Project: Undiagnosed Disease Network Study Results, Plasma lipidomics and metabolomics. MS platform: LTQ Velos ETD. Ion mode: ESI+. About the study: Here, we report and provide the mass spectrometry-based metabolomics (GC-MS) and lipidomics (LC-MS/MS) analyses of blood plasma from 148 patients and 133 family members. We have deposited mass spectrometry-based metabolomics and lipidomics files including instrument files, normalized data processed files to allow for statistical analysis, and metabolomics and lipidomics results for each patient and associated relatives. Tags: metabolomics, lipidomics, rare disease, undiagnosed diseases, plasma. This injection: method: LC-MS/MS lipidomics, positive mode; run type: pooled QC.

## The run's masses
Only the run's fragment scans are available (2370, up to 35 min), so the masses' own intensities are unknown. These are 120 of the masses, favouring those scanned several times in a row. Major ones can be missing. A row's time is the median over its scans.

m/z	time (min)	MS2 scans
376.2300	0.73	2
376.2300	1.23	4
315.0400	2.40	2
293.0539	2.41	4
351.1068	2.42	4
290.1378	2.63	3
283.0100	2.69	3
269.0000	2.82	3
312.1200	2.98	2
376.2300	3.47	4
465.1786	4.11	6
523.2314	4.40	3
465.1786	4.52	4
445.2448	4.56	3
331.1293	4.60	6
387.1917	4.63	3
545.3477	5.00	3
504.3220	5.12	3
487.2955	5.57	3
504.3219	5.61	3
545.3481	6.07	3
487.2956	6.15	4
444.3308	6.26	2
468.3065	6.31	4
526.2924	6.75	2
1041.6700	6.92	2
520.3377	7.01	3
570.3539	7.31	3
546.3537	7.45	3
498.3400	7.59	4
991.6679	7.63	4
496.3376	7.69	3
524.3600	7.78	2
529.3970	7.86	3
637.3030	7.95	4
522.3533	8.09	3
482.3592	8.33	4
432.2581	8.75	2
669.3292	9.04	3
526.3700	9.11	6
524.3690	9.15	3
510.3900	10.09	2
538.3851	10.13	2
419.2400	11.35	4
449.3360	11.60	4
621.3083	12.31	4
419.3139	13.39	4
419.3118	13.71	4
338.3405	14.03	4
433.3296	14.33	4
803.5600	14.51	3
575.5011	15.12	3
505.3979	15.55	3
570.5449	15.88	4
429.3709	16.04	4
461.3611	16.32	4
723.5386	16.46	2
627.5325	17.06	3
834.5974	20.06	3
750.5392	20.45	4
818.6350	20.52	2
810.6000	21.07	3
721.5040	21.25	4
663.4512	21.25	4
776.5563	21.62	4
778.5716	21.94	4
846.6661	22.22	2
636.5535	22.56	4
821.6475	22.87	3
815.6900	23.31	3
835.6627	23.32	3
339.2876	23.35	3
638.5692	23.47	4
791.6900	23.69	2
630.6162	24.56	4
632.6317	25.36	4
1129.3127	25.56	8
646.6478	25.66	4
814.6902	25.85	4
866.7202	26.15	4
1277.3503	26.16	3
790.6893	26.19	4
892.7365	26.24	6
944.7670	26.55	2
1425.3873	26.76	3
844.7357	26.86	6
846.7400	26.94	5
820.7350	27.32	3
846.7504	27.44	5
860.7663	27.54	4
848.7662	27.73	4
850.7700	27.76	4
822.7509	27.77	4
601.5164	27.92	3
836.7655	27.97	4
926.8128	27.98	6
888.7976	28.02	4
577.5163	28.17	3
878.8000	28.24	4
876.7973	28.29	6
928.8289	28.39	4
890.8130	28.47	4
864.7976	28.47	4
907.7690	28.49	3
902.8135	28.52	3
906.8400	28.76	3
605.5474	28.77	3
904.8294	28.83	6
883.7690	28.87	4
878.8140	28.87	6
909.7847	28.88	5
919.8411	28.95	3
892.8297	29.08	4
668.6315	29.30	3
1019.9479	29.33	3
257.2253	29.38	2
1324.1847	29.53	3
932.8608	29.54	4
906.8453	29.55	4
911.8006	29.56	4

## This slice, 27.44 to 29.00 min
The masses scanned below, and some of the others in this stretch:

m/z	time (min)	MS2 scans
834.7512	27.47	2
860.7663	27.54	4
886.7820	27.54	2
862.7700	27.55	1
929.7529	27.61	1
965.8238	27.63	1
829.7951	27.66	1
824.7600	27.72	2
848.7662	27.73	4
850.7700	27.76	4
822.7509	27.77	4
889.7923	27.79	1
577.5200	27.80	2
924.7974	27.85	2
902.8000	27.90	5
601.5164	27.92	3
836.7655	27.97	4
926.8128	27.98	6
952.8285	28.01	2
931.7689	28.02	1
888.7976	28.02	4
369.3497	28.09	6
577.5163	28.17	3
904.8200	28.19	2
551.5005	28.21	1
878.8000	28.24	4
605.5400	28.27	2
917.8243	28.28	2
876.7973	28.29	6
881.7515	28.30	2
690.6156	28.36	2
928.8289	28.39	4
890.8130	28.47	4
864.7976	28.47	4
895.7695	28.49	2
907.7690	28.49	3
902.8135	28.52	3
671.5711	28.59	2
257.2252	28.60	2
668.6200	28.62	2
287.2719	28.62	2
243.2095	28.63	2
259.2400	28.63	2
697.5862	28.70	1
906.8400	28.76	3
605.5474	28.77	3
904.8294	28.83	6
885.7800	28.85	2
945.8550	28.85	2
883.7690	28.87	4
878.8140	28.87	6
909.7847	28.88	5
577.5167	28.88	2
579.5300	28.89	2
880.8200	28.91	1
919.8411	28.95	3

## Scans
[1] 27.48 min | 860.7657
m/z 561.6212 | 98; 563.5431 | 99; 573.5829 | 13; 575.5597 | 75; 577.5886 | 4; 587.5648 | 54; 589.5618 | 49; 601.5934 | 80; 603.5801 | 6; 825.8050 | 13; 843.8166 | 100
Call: Best ion formula, uncertain: C54H102NO6+.

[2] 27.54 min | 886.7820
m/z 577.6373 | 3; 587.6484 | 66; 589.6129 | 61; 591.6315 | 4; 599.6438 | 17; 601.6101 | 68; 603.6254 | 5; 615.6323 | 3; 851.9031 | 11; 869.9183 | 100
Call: Best ion formula, uncertain: C56H104NO6+. This scan alone may not settle the call.

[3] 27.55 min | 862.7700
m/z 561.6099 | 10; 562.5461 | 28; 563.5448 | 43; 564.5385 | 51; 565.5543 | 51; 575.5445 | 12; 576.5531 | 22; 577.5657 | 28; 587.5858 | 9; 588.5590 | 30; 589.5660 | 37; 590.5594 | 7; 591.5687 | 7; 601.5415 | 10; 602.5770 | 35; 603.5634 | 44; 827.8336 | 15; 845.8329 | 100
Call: Best ion formula, uncertain: C54H102NO6+. The selected precursor is its M+2 isotope peak.

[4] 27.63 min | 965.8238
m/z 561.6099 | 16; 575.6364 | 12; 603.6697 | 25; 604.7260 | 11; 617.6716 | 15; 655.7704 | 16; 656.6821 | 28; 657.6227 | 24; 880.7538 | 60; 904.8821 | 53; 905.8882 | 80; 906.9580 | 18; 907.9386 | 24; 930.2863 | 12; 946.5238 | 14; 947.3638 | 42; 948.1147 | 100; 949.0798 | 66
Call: Best ion formula, uncertain: C61H109N2O6+. This ion alone may not settle the call.

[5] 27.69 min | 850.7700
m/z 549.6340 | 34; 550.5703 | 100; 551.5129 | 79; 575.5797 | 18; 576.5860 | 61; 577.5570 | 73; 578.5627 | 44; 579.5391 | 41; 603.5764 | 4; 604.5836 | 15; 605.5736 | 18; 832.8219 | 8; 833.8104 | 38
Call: Best ion formula, uncertain: C53H102NO6+. The selected precursor is its M+2 isotope peak.

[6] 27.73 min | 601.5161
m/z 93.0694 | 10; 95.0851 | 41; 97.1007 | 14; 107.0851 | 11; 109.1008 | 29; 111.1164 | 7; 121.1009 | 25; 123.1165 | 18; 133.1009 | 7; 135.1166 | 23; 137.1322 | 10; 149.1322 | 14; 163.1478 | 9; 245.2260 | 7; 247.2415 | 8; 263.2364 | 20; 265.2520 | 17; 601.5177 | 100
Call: Best ion formula, uncertain: C39H69O4+. Confidence 0.85.

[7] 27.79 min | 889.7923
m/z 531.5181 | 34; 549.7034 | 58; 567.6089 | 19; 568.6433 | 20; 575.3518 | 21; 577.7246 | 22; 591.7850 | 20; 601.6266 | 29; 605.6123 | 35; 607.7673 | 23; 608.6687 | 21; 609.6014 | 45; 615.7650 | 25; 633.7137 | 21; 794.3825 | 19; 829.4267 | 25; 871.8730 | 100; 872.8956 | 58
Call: Best ion formula, uncertain: C55H105N2O6+. This ion alone may not settle the call.

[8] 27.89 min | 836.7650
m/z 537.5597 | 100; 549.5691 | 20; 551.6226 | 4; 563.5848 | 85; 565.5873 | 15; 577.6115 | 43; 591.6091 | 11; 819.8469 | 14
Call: Ion formula C52H102NO6+; adduct and structure open. This scan alone may not settle the call.

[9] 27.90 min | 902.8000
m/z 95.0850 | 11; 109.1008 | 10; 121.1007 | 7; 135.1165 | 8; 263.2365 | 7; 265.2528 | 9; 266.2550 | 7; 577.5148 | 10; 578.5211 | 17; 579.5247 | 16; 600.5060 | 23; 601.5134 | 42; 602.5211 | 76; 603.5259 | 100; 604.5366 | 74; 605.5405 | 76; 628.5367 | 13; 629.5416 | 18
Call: Best ion formula, uncertain: C57H106NO6+. The selected precursor is its M+2 isotope peak.

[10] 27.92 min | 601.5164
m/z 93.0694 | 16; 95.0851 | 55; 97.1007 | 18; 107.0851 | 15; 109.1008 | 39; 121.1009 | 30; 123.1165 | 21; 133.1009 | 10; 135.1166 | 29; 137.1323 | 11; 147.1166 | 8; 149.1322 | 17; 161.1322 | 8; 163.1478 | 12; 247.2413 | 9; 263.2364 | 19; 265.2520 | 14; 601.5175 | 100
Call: Best ion formula, uncertain: C39H69O4+. Confidence 0.85.

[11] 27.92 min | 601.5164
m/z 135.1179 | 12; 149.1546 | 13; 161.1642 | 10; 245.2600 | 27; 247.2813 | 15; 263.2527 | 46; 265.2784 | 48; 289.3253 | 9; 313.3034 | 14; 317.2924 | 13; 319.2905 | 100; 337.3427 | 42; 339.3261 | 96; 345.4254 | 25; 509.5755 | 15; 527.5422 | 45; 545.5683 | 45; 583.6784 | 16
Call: Best ion formula, uncertain: C39H69O4+. This scan alone may not settle the call.

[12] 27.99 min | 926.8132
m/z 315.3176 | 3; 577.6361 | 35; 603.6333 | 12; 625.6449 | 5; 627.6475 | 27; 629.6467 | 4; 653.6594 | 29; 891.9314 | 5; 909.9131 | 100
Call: Ion formula C59H108NO6+; adduct and structure open. This scan alone may not settle the call.

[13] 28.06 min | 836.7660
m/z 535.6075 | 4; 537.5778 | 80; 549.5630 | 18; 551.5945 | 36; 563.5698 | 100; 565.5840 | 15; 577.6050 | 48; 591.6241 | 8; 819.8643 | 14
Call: Best ion formula, uncertain: C52H102NO6+. This scan alone may not settle the call.

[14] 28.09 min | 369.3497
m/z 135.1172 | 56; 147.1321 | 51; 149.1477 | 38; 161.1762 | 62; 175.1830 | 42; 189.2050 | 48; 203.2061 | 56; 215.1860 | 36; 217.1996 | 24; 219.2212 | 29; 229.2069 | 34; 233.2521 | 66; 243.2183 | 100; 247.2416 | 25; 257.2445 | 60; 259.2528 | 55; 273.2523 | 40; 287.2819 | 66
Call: Best ion formula, uncertain: C27H45+. This scan alone may not settle the call. Some main peaks are unassigned, so the spectrum may be mixed.

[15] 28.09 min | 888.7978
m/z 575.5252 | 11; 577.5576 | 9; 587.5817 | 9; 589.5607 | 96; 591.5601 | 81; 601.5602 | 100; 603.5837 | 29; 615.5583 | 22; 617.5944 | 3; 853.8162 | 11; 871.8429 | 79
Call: Best ion formula, uncertain: C56H106NO6+.

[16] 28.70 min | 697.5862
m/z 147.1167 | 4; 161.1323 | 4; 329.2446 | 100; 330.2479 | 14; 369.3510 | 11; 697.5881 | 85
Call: Ion C47H78NaO2+, likely [M+Na]+ of C47H78O2; structure open. Confidence 0.95.

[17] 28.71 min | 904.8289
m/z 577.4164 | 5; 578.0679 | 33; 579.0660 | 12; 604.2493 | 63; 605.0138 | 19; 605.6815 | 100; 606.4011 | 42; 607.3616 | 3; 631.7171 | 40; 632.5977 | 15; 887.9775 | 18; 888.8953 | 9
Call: Best ion formula, uncertain: C57H110NO6+. Some main peaks are unassigned, so the spectrum may be mixed.

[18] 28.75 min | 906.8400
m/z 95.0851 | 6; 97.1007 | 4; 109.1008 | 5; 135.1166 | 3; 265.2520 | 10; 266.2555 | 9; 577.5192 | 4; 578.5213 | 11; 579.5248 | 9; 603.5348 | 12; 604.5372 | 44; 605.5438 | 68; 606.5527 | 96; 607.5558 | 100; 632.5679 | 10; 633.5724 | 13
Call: Best ion formula, uncertain: C57H110NO6+. The selected precursor is its M+2 isotope peak.

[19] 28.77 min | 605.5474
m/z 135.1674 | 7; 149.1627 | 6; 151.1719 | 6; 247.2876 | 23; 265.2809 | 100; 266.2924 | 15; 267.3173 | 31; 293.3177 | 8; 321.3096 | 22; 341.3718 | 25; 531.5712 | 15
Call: Ion formula C39H73O4+; adduct and structure open. This scan alone may not settle the call.

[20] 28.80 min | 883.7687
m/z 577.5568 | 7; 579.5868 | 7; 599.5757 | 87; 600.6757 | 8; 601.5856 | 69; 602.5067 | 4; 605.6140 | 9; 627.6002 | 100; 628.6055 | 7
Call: Ion formula C55H104NaO6+; adduct and structure open. Confidence 0.97. Class: Glycerolipids. This scan alone may not settle the call.

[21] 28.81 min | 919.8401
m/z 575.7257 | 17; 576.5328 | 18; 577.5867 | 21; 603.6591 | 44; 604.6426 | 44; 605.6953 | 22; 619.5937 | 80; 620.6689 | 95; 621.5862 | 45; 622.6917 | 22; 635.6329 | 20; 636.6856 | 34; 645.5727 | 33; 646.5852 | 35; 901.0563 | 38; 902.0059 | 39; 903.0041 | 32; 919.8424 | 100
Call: Best ion formula, uncertain: C57H111N2O6+. This ion alone may not settle the call.

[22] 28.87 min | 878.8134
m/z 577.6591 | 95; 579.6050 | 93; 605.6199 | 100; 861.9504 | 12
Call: Ion C55H108NO6+, likely [M+NH4]+ of C55H104O6; structure open. Confidence 0.92. Class: Glycerolipids. This scan alone may not settle the call.

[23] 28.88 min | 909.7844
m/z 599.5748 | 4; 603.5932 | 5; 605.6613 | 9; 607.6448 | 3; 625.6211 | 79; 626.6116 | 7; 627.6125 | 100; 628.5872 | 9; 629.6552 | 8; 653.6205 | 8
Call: Ion formula C57H106NaO6+; adduct and structure open. This scan alone may not settle the call.

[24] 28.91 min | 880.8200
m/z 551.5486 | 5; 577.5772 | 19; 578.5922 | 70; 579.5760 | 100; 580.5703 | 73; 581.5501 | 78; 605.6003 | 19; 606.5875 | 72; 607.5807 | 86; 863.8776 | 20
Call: Best ion formula, uncertain: C55H108NO6+. The selected precursor is its M+2 isotope peak.

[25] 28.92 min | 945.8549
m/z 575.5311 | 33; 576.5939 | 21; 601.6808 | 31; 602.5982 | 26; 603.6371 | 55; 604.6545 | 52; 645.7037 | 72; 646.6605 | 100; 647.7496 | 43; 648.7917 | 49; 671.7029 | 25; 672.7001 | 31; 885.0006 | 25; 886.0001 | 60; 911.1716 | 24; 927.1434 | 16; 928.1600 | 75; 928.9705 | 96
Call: Best ion formula, uncertain: C59H113N2O6+. This ion alone may not settle the call.

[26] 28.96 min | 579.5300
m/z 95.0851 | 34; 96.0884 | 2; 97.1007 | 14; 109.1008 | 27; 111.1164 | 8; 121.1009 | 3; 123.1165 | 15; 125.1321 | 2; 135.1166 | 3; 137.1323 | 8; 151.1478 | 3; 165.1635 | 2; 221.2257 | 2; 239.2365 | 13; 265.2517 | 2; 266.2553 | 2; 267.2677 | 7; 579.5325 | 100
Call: Best ion formula, uncertain: C37H71O4+.

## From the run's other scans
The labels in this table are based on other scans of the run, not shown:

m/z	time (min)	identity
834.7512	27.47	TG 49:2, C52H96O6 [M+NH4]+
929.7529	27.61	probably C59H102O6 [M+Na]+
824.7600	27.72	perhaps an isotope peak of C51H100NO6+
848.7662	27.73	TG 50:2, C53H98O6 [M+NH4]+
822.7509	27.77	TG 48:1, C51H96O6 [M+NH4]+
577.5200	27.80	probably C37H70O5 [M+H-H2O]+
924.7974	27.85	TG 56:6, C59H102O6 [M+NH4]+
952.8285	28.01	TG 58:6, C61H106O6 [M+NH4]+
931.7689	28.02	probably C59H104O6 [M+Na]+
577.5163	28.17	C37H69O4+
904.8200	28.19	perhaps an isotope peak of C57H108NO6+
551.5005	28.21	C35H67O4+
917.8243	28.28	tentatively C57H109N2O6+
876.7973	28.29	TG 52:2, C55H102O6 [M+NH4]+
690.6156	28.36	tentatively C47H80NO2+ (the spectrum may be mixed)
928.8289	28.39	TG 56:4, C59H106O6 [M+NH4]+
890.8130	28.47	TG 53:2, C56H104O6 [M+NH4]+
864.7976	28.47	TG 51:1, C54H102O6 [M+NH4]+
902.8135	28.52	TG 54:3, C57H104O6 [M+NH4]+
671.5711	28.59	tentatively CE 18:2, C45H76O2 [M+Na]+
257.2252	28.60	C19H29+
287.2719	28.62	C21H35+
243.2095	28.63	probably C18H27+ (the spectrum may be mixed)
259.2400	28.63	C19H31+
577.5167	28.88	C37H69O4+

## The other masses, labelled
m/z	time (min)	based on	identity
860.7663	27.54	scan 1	tentatively C54H102NO6+
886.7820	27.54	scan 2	tentatively C56H104NO6+
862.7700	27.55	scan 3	perhaps an isotope peak of C54H102NO6+
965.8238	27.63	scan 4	tentatively C61H109N2O6+
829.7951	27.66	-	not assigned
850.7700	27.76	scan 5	perhaps an isotope peak of C53H102NO6+
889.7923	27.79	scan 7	tentatively C55H105N2O6+
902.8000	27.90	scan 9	perhaps an isotope peak of C57H106NO6+
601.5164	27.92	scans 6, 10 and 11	tentatively C39H69O4+
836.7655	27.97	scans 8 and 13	probably C52H102NO6+
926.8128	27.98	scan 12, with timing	probably [M+NH4]+ of the molecule that gives 931.7689 (C59H104O6)
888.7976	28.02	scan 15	tentatively C56H106NO6+
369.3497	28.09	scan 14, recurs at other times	tentatively C27H45+ (the spectrum may be mixed) (perhaps background, or a peak's tail)
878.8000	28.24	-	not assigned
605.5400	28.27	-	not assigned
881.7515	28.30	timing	probably [M+Na]+ of the molecule that gives 876.7973 (TG 52:2)
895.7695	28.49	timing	probably [M+Na]+ of the molecule that gives 890.8130 (TG 53:2)
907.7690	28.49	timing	probably [M+Na]+ of the molecule that gives 902.8135 (TG 54:3)
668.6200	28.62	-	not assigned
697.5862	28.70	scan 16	probably C47H78O2 [M+Na]+
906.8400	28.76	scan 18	perhaps an isotope peak of C57H110NO6+
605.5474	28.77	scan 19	probably C39H73O4+
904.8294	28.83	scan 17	tentatively C57H110NO6+ (the spectrum may be mixed)
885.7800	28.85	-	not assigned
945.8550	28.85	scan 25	tentatively C59H113N2O6+
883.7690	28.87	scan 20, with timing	probably [M+Na]+ of the molecule that gives 878.8140 (C55H104O6)
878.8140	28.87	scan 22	probably C55H104O6 [M+NH4]+
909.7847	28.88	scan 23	probably C57H106NaO6+
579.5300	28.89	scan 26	tentatively C37H71O4+
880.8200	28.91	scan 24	perhaps an isotope peak of C55H108NO6+
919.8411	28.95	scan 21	tentatively C57H111N2O6+

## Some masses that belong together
- At 28.02 min, 2 masses probably come from one molecule, C59H104O6: 931.7689 [M+Na]+ and 926.8128 [M+NH4]+.
- At 28.29 min, 2 masses probably come from one molecule, TG 52:2 (C55H102O6): 876.7973 [M+NH4]+ and 881.7515 [M+Na]+.
- At 28.47 min, 2 masses probably come from one molecule, TG 53:2 (C56H104O6): 890.8130 [M+NH4]+ and 895.7695 [M+Na]+.
- At 28.52 min, 2 masses probably come from one molecule, TG 54:3 (C57H104O6): 902.8135 [M+NH4]+ and 907.7690 [M+Na]+.
- At 28.87 min, 2 masses probably come from one molecule, C55H104O6: 878.8140 [M+NH4]+ and 883.7690 [M+Na]+.